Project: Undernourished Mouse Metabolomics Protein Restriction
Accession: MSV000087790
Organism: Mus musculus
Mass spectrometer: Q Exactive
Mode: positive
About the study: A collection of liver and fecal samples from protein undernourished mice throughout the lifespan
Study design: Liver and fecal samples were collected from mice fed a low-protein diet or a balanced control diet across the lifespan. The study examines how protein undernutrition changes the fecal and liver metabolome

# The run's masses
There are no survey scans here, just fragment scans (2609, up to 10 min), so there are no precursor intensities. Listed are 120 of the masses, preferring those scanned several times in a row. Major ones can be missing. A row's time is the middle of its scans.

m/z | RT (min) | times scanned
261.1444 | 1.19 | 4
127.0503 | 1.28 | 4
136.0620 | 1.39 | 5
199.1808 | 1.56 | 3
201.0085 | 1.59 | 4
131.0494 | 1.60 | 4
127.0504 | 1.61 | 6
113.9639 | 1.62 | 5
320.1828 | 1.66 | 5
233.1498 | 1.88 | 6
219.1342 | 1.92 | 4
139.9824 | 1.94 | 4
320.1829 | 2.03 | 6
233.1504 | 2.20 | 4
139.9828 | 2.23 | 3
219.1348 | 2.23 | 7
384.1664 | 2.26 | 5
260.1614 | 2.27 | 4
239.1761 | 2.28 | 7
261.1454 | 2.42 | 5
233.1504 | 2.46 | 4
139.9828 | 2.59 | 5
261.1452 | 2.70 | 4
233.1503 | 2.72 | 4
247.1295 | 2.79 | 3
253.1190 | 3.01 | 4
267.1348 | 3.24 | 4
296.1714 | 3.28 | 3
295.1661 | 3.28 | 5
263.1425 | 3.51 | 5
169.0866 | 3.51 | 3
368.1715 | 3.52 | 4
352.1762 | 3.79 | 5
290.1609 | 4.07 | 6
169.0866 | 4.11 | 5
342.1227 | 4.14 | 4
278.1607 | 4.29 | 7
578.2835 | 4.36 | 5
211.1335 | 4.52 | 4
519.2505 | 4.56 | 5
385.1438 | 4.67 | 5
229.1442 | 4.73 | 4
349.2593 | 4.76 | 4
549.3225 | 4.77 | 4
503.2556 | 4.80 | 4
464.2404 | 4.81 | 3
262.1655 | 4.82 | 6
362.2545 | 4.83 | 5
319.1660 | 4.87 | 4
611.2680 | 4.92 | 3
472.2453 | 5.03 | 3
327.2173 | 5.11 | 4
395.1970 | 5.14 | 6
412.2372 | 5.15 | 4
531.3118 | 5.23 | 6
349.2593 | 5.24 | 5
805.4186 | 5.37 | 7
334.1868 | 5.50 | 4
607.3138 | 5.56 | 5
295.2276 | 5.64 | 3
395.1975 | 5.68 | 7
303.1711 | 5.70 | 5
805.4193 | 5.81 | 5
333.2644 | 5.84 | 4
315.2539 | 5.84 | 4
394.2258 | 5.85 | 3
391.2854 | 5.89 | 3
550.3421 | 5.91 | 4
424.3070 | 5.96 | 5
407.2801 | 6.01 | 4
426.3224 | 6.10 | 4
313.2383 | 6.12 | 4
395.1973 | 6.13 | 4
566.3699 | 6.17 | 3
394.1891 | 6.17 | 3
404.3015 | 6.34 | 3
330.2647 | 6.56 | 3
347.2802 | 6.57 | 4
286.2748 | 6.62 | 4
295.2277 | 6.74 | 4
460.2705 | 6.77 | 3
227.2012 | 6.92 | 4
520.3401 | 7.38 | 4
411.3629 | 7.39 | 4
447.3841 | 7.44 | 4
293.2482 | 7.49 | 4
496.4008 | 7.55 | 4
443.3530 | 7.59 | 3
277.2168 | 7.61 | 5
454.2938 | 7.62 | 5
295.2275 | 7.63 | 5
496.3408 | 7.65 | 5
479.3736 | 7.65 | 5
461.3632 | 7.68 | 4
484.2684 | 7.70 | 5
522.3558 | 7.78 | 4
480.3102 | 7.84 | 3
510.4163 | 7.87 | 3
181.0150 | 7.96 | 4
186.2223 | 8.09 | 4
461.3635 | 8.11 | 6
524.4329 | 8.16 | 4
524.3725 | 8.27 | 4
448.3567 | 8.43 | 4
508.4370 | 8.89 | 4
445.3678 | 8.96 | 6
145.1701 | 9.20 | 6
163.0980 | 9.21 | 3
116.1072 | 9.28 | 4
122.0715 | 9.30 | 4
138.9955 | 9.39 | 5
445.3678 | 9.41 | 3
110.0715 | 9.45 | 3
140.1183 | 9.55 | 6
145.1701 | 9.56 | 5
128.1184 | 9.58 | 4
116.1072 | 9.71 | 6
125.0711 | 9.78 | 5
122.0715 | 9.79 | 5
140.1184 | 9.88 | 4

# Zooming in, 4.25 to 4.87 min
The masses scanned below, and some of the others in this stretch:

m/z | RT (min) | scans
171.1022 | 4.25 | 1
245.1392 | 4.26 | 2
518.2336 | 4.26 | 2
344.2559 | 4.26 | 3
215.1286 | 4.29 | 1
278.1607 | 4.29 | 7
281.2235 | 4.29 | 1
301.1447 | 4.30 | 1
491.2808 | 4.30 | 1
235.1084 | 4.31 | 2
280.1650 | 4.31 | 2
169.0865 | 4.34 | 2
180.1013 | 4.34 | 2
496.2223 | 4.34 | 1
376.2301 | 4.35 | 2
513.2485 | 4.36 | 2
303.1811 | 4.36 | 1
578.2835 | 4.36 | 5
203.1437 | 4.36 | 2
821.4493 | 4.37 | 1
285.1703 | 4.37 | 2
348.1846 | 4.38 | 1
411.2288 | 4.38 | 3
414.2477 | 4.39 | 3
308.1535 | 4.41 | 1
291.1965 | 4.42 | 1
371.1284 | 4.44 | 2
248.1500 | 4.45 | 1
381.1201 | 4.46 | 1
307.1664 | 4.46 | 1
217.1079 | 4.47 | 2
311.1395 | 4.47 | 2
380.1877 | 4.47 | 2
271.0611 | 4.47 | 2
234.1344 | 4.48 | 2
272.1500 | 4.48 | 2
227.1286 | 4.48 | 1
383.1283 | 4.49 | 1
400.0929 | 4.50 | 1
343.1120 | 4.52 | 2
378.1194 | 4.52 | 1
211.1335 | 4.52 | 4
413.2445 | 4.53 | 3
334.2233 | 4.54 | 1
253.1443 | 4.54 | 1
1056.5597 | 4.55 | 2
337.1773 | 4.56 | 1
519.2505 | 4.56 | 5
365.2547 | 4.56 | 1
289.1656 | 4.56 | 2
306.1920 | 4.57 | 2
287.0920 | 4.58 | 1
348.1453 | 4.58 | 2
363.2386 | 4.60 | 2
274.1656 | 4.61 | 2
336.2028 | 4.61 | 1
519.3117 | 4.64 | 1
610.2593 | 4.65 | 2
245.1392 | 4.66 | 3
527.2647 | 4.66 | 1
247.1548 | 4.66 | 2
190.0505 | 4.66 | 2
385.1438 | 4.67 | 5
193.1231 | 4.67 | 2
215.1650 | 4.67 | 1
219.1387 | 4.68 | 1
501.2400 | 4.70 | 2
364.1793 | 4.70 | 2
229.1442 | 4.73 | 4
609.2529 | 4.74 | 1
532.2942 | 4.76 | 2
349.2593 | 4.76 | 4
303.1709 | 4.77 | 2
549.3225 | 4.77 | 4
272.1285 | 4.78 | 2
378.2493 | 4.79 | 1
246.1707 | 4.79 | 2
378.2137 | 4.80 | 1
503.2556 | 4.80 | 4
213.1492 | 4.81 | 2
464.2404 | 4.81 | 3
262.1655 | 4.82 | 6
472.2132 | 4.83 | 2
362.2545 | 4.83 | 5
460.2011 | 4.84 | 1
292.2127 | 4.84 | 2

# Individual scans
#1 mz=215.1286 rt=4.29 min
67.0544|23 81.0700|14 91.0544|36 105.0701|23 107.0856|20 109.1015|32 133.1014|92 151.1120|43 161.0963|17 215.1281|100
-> Formula C11H18O4, ion [M+H]+. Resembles 2-Undecenedioic acid (O=C(O)C=CCCCCCCCC(=O)O) but not peak for peak; possibly an isomer. Lipid shorthand: FA 11:2;O2. Belongs to Lipids and lipid-like molecules / Fatty Acyls.
Annotated peaks:
- 81.0700 = C6H9+
- 91.0544 = C7H7+
- 105.0701 = C8H9+
- 107.0856 = C8H11+
- 109.1015 = C8H13+
- 133.1014 = C10H13+
- 151.1120 = C10H15O+ loss of CH2O2 + H2O
- 215.1281 = C11H19O4+ (precursor)

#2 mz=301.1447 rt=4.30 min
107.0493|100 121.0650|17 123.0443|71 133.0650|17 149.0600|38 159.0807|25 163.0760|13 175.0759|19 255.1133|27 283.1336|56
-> The ion is C18H21O4+. (p = 1.00).
Annotated peaks:
- 107.0493 = C7H7O+
- 121.0650 = C8H9O+
- 123.0443 = C7H7O2+
- 133.0650 = C9H9O+
- 149.0600 = C9H9O2+
- 159.0807 = C11H11O+
- 163.0760 = C10H11O2+
- 175.0759 = C11H11O2+
- 283.1336 = C18H19O3+ loss of H2O

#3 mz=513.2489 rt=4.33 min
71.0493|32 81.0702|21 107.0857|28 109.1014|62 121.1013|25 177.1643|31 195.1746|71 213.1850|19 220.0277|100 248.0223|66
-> Small ions: 121.1013 C9H13+, 109.1014 C8H13+, 107.0857 C8H11+, 81.0702 C6H9+, 71.0493 C4H7O+. Formula: undetermined. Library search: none.

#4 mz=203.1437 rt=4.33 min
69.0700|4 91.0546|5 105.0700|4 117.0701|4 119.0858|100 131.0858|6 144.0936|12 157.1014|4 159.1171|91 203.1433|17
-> The ion is C14H19O+. (p = 0.99).
Annotated peaks:
- 91.0546 = C7H7+
- 105.0700 = C8H9+ loss of C6H10O
- 119.0858 = C9H11+ loss of C5H8O
- 131.0858 = C10H11+ loss of C4H8O
- 144.0936 = C11H12+•
- 159.1171 = C12H15+ loss of C2H4O
- 203.1433 = C14H19O+ (precursor)

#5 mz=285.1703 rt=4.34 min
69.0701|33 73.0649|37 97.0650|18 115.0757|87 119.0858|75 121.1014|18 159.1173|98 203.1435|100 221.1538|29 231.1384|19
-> The ion is C15H25O5+. (p = 0.99).
Annotated peaks:
- 69.0701 = C5H9+
- 73.0649 = C4H9O+
- 97.0650 = C6H9O+
- 115.0757 = C6H11O2+
- 119.0858 = C9H11+
- 121.1014 = C9H13+
- 159.1173 = C12H15+
- 203.1435 = C14H19O+
- 221.1538 = C14H21O2+ loss of CH2O2 + H2O
- 231.1384 = C15H19O2+ loss of 3 H2O

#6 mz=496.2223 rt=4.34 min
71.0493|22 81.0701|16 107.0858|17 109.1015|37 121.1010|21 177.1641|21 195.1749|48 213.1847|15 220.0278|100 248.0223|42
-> Candidate ion formulas, none certain: C21H38NO10S+ 0.85. If C21H38NO10S+: fragment formulas: 248.0223 C8H10NO6S+, 220.0278 C7H10NO5S+, 213.1847 C13H25O2+, 195.1749 C13H23O+, 177.1641 C13H21+, 121.1010 C9H13+, 109.1015 C8H13+, 107.0858 C8H11+, 81.0701 C6H9+, 71.0493 C4H7O+. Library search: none.

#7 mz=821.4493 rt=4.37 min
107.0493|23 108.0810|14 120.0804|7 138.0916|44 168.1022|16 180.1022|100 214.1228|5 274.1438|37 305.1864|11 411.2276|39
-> Small ions: 138.0916 C8H12NO+, 120.0804 C8H10N+, 108.0810 C7H10N+, 107.0493 C7H7O+. Formula: undetermined. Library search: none.

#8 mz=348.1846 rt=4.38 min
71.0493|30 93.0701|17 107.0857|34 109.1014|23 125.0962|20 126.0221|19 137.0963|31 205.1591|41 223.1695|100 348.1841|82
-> Ion C16H30NO5S+, likely [M+H]+ of C16H29NO5S; structure open. (p = 0.75).
Annotated peaks:
- 71.0493 = C4H7O+
- 93.0701 = C7H9+
- 107.0857 = C8H11+
- 109.1014 = C8H13+
- 125.0962 = C8H13O+
- 126.0221 = C2H8NO3S+
- 137.0963 = C9H13O+
- 205.1591 = C14H21O+
- 223.1695 = C14H23O2+
- 348.1841 = C16H30NO5S+ (precursor)

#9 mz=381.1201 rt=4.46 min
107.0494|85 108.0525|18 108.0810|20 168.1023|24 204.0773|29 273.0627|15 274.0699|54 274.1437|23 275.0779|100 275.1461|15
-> Tentative composition C19H17N4O5+. (p = 0.53).
Annotated peaks:
- 107.0494 = C7H7O+
- 108.0810 = C7H10N+
- 204.0773 = C10H10N3O2+
- 273.0627 = C12H9N4O4+
- 274.0699 = C12H10N4O4+•
- 275.0779 = C12H11N4O4+

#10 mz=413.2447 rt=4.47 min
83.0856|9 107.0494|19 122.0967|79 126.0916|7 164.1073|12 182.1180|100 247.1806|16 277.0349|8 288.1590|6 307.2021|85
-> Tentative composition C24H33N2O4+. (p = 0.79).
Annotated peaks:
- 83.0856 = C6H11+
- 107.0494 = C7H7O+
- 122.0967 = C8H12N+
- 126.0916 = C7H12NO+
- 164.1073 = C10H14NO+
- 182.1180 = C10H16NO2+
- 247.1806 = C15H23N2O+
- 288.1590 = C17H22NO3+
- 307.2021 = C17H27N2O3+

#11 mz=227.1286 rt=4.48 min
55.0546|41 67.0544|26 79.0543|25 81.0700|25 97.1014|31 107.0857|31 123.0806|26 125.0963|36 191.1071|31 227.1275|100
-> Losses from the precursor: 2 H2O to 191.1071, C6H10O4 to 81.0700. Small ions: 125.0963 C8H13O+, 123.0806 C8H11O+, 107.0857 C8H11+, 97.1014 C7H13+, 81.0700 C6H9+, 79.0543 C6H7+, 67.0544 C5H7+, 55.0546 C4H7+. Formula: undetermined. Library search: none.

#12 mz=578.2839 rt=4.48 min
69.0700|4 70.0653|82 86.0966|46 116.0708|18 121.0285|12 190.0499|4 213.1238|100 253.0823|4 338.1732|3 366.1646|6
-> Tentative composition C27H40N5O9+. (p = 0.66).
Annotated peaks:
- 69.0700 = C5H9+
- 70.0653 = C4H8N+
- 86.0966 = C5H12N+
- 116.0708 = C5H10NO2+
- 121.0285 = C7H5O2+
- 213.1238 = C10H17N2O3+

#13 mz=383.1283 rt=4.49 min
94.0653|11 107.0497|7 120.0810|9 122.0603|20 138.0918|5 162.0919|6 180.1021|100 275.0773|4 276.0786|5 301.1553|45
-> Candidate ion formulas, none certain: C17H23N2O6S+ 0.70. If right, neutral C17H22N2O6S, [M+H]+. If C17H23N2O6S+: assigned ions: 301.1553 C17H21N2O3+, 180.1021 C10H14NO2+, 162.0919 C10H12NO+, 138.0918 C8H12NO+, 122.0603 C7H8NO+, 120.0810 C8H10N+, 107.0497 C7H7O+, 94.0653 C6H8N+. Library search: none.

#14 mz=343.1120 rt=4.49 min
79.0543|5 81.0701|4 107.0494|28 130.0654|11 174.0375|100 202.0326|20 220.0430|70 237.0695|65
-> Tentative composition C18H19N2O3S+. (p = 0.55).
Annotated peaks:
- 79.0543 = C6H7+
- 81.0701 = C6H9+
- 107.0494 = C7H7O+
- 130.0654 = C9H8N+
- 174.0375 = C10H8NS+
- 202.0326 = C11H8NOS+
- 220.0430 = C11H10NO2S+
- 237.0695 = C11H13N2O2S+

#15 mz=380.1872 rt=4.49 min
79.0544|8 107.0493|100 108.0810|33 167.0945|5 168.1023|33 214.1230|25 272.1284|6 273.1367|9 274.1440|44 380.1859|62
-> Candidate ion formulas, none certain: C23H26NO4+ 0.86. If right, neutral C23H25NO4, [M+H]+. If C23H26NO4+: fragments: 274.1440 C16H20NO3+, 272.1284 C16H18NO3+, 214.1230 C14H16NO+, 168.1023 C9H14NO2+, 108.0810 C7H10N+, 107.0493 C7H7O+, 79.0544 C6H7+. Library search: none.

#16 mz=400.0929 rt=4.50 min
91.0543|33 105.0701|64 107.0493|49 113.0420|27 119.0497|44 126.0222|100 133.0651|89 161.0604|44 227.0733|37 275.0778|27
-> Small ions: 107.0493 C7H7O+, 105.0701 C8H9+, 91.0543 C7H7+. Candidate ion formulas, none certain: C13H22NO11S+ 0.09. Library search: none.

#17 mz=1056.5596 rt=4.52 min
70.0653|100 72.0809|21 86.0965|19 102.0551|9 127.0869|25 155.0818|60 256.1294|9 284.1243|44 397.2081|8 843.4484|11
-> Tentative composition C46H78N11O17+. (p = 0.60).
Annotated peaks:
- 70.0653 = C4H8N+
- 72.0809 = C4H10N+
- 86.0965 = C5H12N+
- 102.0551 = C4H8NO2+
- 127.0869 = C6H11N2O+
- 155.0818 = C7H11N2O2+
- 256.1294 = C11H18N3O4+
- 284.1243 = C12H18N3O5+

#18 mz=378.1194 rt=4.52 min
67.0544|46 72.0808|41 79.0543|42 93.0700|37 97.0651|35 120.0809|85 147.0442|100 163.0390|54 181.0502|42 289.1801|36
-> Tentative composition C18H20NO8+. (p = 0.89).
Annotated peaks:
- 67.0544 = C5H7+
- 79.0543 = C6H7+
- 93.0700 = C7H9+
- 97.0651 = C6H9O+
- 147.0442 = C9H7O2+
- 163.0390 = C9H7O3+
- 181.0502 = C9H9O4+

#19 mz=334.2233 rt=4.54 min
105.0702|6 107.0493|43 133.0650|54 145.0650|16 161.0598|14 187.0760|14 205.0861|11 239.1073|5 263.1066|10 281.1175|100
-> Tentative composition C16H32NO6+. The call may need more than this one scan. Some main peaks are unassigned, so the spectrum may be mixed.

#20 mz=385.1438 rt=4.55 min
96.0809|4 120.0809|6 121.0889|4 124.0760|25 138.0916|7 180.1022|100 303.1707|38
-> Candidate ion formulas, none certain: C17H25N2O6S+ 0.71. If right, neutral C17H24N2O6S, [M+H]+. If C17H25N2O6S+: assigned ions: 303.1707 C17H23N2O3+, 180.1022 C10H14NO2+, 138.0916 C8H12NO+, 124.0760 C7H10NO+, 120.0809 C8H10N+, 96.0809 C6H10N+. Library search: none.

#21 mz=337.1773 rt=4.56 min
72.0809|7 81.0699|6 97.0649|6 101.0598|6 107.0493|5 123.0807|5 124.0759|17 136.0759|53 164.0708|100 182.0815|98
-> Tentative composition C17H25N2O5+. A better scan would help confirm this. (p = 0.72).
Annotated peaks:
- 72.0809 = C4H10N+
- 81.0699 = C6H9+
- 97.0649 = C6H9O+
- 101.0598 = C5H9O2+
- 107.0493 = C7H7O+
- 123.0807 = C8H11O+
- 124.0759 = C7H10NO+
- 136.0759 = C8H10NO+
- 164.0708 = C9H10NO2+
- 182.0815 = C9H12NO3+

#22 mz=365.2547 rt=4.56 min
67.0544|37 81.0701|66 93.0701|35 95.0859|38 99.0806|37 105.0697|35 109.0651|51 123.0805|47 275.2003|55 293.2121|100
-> Ion C18H37O7+, likely [M+H]+ of C18H36O7; structure open. (p = 0.73).
Annotated peaks:
- 67.0544 = C5H7+
- 81.0701 = C6H9+
- 93.0701 = C7H9+
- 95.0859 = C7H11+
- 99.0806 = C6H11O+
- 105.0697 = C8H9+
- 109.0651 = C7H9O+
- 123.0805 = C8H11O+
- 275.2003 = C18H27O2+
- 293.2121 = C18H29O3+

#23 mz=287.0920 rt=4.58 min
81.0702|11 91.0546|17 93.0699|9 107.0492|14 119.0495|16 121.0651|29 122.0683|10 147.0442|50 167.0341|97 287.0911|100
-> [M+H]+ of C16H14O5; probably Sakuranetin, COc1cc(O)c2c(c1)OC(c1ccc(O)cc1)CC2=O or a near isomer. (p = 0.83).
Chance of each structure for C16H14O5 [M+H]+:
- 0.48 Sakuranetin, COc1cc(O)c2c(c1)OC(c1ccc(O)cc1)CC2=O
- 0.10 Poriol, Cc1c(O)cc2c(c1O)C(=O)CC(c1ccc(O)cc1)O2
- 0.06 5,7,4'-trihydroxy-8-methylflavanone, Cc1c(O)cc(O)c2c1OC(c1ccc(O)cc1)CC2=O
- 0.03 COc1cc(O)cc2c1C(=O)CC(c1ccc(O)cc1)O2
- 0.33 not listed
Annotated peaks:
- 81.0702 = C6H9+
- 91.0546 = C7H7+
- 93.0699 = C7H9+
- 107.0492 = C7H7O+
- 119.0495 = C8H7O+
- 121.0651 = C8H9O+
- 147.0442 = C9H7O2+
- 167.0341 = C8H7O4+
- 287.0911 = C16H15O5+ (precursor)

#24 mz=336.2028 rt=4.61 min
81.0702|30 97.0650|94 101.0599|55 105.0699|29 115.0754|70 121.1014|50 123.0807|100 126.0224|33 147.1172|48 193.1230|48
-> Ion C15H30NO7+, likely [M+NH4]+ of C15H26O7; structure open. A better scan would help confirm this. (p = 0.83).
Annotated peaks:
- 81.0702 = C6H9+
- 97.0650 = C6H9O+
- 101.0599 = C5H9O2+
- 105.0699 = C8H9+
- 115.0754 = C6H11O2+
- 121.1014 = C9H13+
- 123.0807 = C8H11O+
- 147.1172 = C11H15+
- 193.1230 = C12H17O2+

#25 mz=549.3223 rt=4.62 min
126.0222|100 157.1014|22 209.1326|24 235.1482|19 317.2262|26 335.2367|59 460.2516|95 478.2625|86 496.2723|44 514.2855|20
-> Ion C26H49N2O8S+, likely [M+NH4]+ of C26H45NO8S; structure open. (p = 0.79). Class: Steroids and steroid derivatives. A better scan would help confirm this.
Annotated peaks:
- 126.0222 = C2H8NO3S+
- 157.1014 = C12H13+
- 317.2262 = C16H33N2O2S+
- 460.2516 = C26H38NO4S+
- 478.2625 = C26H40NO5S+
- 496.2723 = C26H42NO6S+ loss of 2 H2O + NH3
- 514.2855 = C26H44NO7S+ loss of H2O + NH3

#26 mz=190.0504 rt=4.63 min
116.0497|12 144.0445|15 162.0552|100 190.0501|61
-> [M+H]+ of C10H7NO3, probably Kynurenic acid, O=C(O)c1cc(=O)c2ccccc2[nH]1. (p = 0.79). Class: Quinolines and derivatives.
Chance of each structure for C10H7NO3 [M+H]+:
- 0.79 Kynurenic acid, O=C(O)c1cc(=O)c2ccccc2[nH]1
- 0.05 8-hydroxy-2-quinolinecarboxylic acid, O=C(O)c1ccc2cccc(O)c2n1
- 0.16 not listed
Annotated peaks:
- 116.0497 = C8H6N+ loss of C2H2O3
- 144.0445 = C9H6NO+ loss of CH2O2
- 162.0552 = C9H8NO2+ loss of CO
- 190.0501 = C10H8NO3+ (precursor)

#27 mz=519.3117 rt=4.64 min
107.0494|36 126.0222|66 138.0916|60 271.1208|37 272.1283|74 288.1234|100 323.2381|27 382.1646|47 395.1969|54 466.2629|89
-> The ion is C25H47N2O7S+. (p = 1.00). Class: Steroids and steroid derivatives.
Annotated peaks:
- 107.0494 = C7H7O+
- 126.0222 = C2H8NO3S+
- 138.0916 = C8H12NO+
- 271.1208 = C10H23O6S+
- 272.1283 = C16H18NO3+
- 466.2629 = C25H40NO5S+ loss of 2 H2O + NH3

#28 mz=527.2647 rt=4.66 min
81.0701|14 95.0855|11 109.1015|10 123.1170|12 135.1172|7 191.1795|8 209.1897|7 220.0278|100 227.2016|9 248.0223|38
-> Small ions: 135.1172 C10H15+, 123.1170 C9H15+, 109.1015 C8H13+, 95.0855 C7H11+, 81.0701 C6H9+. Formula: undetermined. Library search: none.

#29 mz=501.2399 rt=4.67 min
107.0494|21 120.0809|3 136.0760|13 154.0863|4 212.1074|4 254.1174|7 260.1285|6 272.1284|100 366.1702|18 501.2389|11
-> Tentative composition C30H33N2O5+. (p = 0.76).
Annotated peaks:
- 107.0494 = C7H7O+
- 136.0760 = C8H10NO+
- 212.1074 = C14H14NO+
- 254.1174 = C16H16NO2+
- 260.1285 = C15H18NO3+
- 272.1284 = C16H18NO3+
- 366.1702 = C22H24NO4+
- 501.2389 = C30H33N2O5+ (precursor)

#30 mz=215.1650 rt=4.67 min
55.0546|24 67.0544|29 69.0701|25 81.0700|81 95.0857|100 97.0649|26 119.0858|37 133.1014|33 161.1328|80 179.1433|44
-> Ion C12H23O3+, likely [M+H]+ of C12H22O3; structure open. (p = 0.86).
Annotated peaks:
- 55.0546 = C4H7+
- 67.0544 = C5H7+
- 69.0701 = C5H9+
- 81.0700 = C6H9+
- 95.0857 = C7H11+
- 97.0649 = C6H9O+
- 119.0858 = C9H11+
- 133.1014 = C10H13+
- 161.1328 = C12H17+ loss of 3 H2O
- 179.1433 = C12H19O+ loss of 2 H2O

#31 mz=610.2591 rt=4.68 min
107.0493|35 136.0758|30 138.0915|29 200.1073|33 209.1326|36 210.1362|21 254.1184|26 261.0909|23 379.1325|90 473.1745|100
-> Small ions: 138.0915 C8H12NO+, 136.0758 C8H10NO+, 107.0493 C7H7O+. Candidate ion formulas, none certain: C32H40N3O7S+ 0.11. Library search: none.

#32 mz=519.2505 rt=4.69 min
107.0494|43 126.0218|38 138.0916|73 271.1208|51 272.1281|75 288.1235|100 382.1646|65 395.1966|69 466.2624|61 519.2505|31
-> Tentative composition C30H35N2O6+. This ion alone may not settle the call. (p = 0.70).
Annotated peaks:
- 107.0494 = C7H7O+
- 138.0916 = C8H12NO+
- 271.1208 = C16H17NO3+•
- 272.1281 = C16H18NO3+
- 288.1235 = C16H18NO4+
- 382.1646 = C22H24NO5+
- 395.1966 = C23H27N2O4+
- 519.2505 = C30H35N2O6+ (precursor)

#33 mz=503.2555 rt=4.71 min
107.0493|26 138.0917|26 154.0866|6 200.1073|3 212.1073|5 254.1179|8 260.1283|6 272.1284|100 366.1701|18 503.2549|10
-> Tentative composition C30H35N2O5+. (p = 0.64).
Annotated peaks:
- 107.0493 = C7H7O+
- 138.0917 = C8H12NO+
- 154.0866 = C8H12NO2+
- 212.1073 = C14H14NO+
- 254.1179 = C16H16NO2+
- 260.1283 = C15H18NO3+
- 272.1284 = C16H18NO3+
- 366.1701 = C22H24NO4+
- 503.2549 = C30H35N2O5+ (precursor)

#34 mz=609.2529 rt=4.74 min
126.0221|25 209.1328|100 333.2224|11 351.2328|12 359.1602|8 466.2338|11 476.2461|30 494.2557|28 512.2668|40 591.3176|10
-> Tentative composition C26H45N2O10S2+. A better scan would help confirm this. (p = 0.74).
Chance of each structure for C26H41NO10S2 [M+NH4]+:
- 0.07 CC(CCC(=O)NCCS(=O)(=O)O)C1CCC2C3C(=O)CC4CC(=O)CCC4(C)C3CC(OS(=O)(=O)O)C12C (in silico)
- 0.03 CC(CCC(=O)NCCS(=O)(=O)O)C1CCC2C3C(OS(=O)(=O)O)CC4=CC(=O)CCC4(C)C3CC(O)C12C (in silico)
- 0.90 not listed
Annotated peaks:
- 126.0221 = C2H8NO3S+
- 476.2461 = C23H40O8S+•
- 512.2668 = C26H42NO7S+ loss of H3NO3S

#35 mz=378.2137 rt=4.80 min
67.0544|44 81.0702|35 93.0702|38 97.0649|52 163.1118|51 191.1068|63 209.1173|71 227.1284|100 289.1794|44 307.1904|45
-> Tentative composition C17H32NO8+. (p = 0.86).
Annotated peaks:
- 67.0544 = C5H7+
- 81.0702 = C6H9+
- 93.0702 = C7H9+
- 97.0649 = C6H9O+
- 163.1118 = C11H15O+
- 191.1068 = C12H15O2+
- 227.1284 = C12H19O4+

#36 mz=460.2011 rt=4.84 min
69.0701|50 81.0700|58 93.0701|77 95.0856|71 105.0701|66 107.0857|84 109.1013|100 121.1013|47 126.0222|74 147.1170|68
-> Candidate ion formulas, none certain: C21H34NO8S+ 0.80. If C21H34NO8S+: fragment formulas: 147.1170 C11H15+, 121.1013 C9H13+, 109.1013 C8H13+, 107.0857 C8H11+, 105.0701 C8H9+, 95.0856 C7H11+, 93.0701 C7H9+, 81.0700 C6H9+, 69.0701 C5H9+. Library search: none.

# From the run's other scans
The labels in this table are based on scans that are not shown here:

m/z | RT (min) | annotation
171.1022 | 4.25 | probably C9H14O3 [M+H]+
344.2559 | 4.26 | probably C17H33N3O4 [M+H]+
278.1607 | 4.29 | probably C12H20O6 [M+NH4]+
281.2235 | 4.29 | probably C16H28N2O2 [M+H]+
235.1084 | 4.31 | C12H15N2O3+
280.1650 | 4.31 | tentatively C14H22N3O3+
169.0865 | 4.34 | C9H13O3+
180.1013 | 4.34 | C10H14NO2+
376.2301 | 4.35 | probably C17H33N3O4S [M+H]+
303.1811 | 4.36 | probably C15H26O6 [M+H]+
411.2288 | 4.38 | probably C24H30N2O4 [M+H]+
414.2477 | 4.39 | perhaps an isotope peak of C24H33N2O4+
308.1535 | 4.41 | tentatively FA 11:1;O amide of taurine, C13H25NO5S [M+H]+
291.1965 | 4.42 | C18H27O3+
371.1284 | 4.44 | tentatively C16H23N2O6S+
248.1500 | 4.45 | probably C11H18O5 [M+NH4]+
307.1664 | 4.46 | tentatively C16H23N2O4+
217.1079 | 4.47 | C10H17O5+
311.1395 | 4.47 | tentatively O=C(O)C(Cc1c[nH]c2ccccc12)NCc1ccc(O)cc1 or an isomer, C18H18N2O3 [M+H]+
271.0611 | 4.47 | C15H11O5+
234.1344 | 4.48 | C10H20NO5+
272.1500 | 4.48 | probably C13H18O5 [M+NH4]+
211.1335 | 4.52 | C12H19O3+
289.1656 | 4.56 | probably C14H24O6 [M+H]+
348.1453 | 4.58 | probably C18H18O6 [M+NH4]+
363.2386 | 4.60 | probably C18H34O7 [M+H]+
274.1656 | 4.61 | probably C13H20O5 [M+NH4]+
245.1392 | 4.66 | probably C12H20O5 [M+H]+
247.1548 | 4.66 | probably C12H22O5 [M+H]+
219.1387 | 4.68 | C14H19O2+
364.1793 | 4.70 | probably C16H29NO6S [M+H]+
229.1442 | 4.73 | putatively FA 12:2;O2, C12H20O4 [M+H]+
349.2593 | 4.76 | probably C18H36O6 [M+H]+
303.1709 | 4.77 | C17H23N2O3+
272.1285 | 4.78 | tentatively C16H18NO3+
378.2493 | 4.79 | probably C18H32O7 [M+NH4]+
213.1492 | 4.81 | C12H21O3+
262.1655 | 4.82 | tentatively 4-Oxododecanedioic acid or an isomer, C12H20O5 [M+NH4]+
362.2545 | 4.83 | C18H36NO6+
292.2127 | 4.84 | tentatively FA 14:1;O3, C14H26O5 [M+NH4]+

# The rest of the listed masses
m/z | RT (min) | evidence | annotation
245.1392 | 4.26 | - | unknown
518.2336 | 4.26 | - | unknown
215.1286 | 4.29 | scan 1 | tentatively 2-Undecenedioic acid or an isomer, C11H18O4 [M+H]+
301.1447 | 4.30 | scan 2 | C18H21O4+
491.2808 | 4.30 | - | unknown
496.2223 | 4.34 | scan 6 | unknown
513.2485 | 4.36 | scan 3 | unknown
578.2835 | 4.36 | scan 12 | tentatively C27H40N5O9+
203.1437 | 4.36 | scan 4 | C14H19O+
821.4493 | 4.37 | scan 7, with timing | probably [2M+H]+ of the molecule that gives 411.2288 (C24H30N2O4)
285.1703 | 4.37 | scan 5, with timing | probably [M+H-H2O]+ of the molecule that gives 303.1811 (C15H26O6)
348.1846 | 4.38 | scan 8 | probably C16H29NO5S [M+H]+
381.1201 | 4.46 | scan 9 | tentatively C19H17N4O5+
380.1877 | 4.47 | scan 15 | unknown
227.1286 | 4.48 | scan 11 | unknown
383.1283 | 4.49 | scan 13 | unknown
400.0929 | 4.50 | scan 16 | unknown
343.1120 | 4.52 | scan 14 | tentatively C18H19N2O3S+
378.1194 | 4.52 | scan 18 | tentatively C18H20NO8+
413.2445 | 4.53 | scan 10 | tentatively C24H33N2O4+
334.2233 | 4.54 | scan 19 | tentatively C16H32NO6+ (the spectrum may be mixed)
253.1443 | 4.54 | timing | probably [M+H-2H2O]+ of the molecule that gives 289.1656 (C14H24O6)
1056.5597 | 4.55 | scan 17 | tentatively C46H78N11O17+
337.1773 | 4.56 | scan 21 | tentatively C17H25N2O5+
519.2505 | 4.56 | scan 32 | tentatively C30H35N2O6+
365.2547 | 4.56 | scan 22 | probably C18H36O7 [M+H]+
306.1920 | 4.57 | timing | probably [M+NH4]+ of the molecule that gives 289.1656 (C14H24O6)
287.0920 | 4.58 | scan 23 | likely Sakuranetin or an isomer, C16H14O5 [M+H]+
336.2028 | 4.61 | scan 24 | probably C15H26O7 [M+NH4]+
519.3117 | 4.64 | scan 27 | C25H47N2O7S+
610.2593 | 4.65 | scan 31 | unknown
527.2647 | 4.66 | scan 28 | unknown
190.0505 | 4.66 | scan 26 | likely Kynurenic acid, C10H7NO3 [M+H]+
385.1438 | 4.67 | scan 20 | unknown
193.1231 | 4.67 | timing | probably [M+H-2H2O]+ of the molecule that gives 229.1442 (putatively FA 12:2;O2)
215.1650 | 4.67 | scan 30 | probably C12H22O3 [M+H]+
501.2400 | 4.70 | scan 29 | tentatively C30H33N2O5+
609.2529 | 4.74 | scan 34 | tentatively C26H45N2O10S2+
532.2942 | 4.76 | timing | probably [M+H]+ of the molecule that gives 549.3225 (C26H45NO8S)
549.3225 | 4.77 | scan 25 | probably C26H45NO8S [M+NH4]+
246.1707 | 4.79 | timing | probably [M+NH4]+ of the molecule that gives 229.1442 (putatively FA 12:2;O2)
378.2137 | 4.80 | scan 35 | tentatively C17H32NO8+
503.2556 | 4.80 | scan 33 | tentatively C30H35N2O5+
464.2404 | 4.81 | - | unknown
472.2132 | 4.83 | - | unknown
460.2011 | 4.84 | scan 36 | unknown

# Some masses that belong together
- At 4.36 min, 2 masses probably come from one molecule, C15H26O6: 303.1811 [M+H]+ and 285.1703 [M+H-H2O]+.
- At 4.38 min, 2 masses probably come from one molecule, C24H30N2O4: 411.2288 [M+H]+ and 821.4493 [2M+H]+.
- At 4.56 min, 3 masses probably come from one molecule, C14H24O6: 289.1656 [M+H]+, 306.1920 [M+NH4]+ and 253.1443 [M+H-2H2O]+.
- At 4.73 min, 3 masses probably come from one molecule, putatively FA 12:2;O2 (C12H20O4): 229.1442 [M+H]+, 246.1707 [M+NH4]+ and 193.1231 [M+H-2H2O]+.
- At 4.77 min, 2 masses probably come from one molecule, C26H45NO8S: 549.3225 [M+NH4]+ and 532.2942 [M+H]+.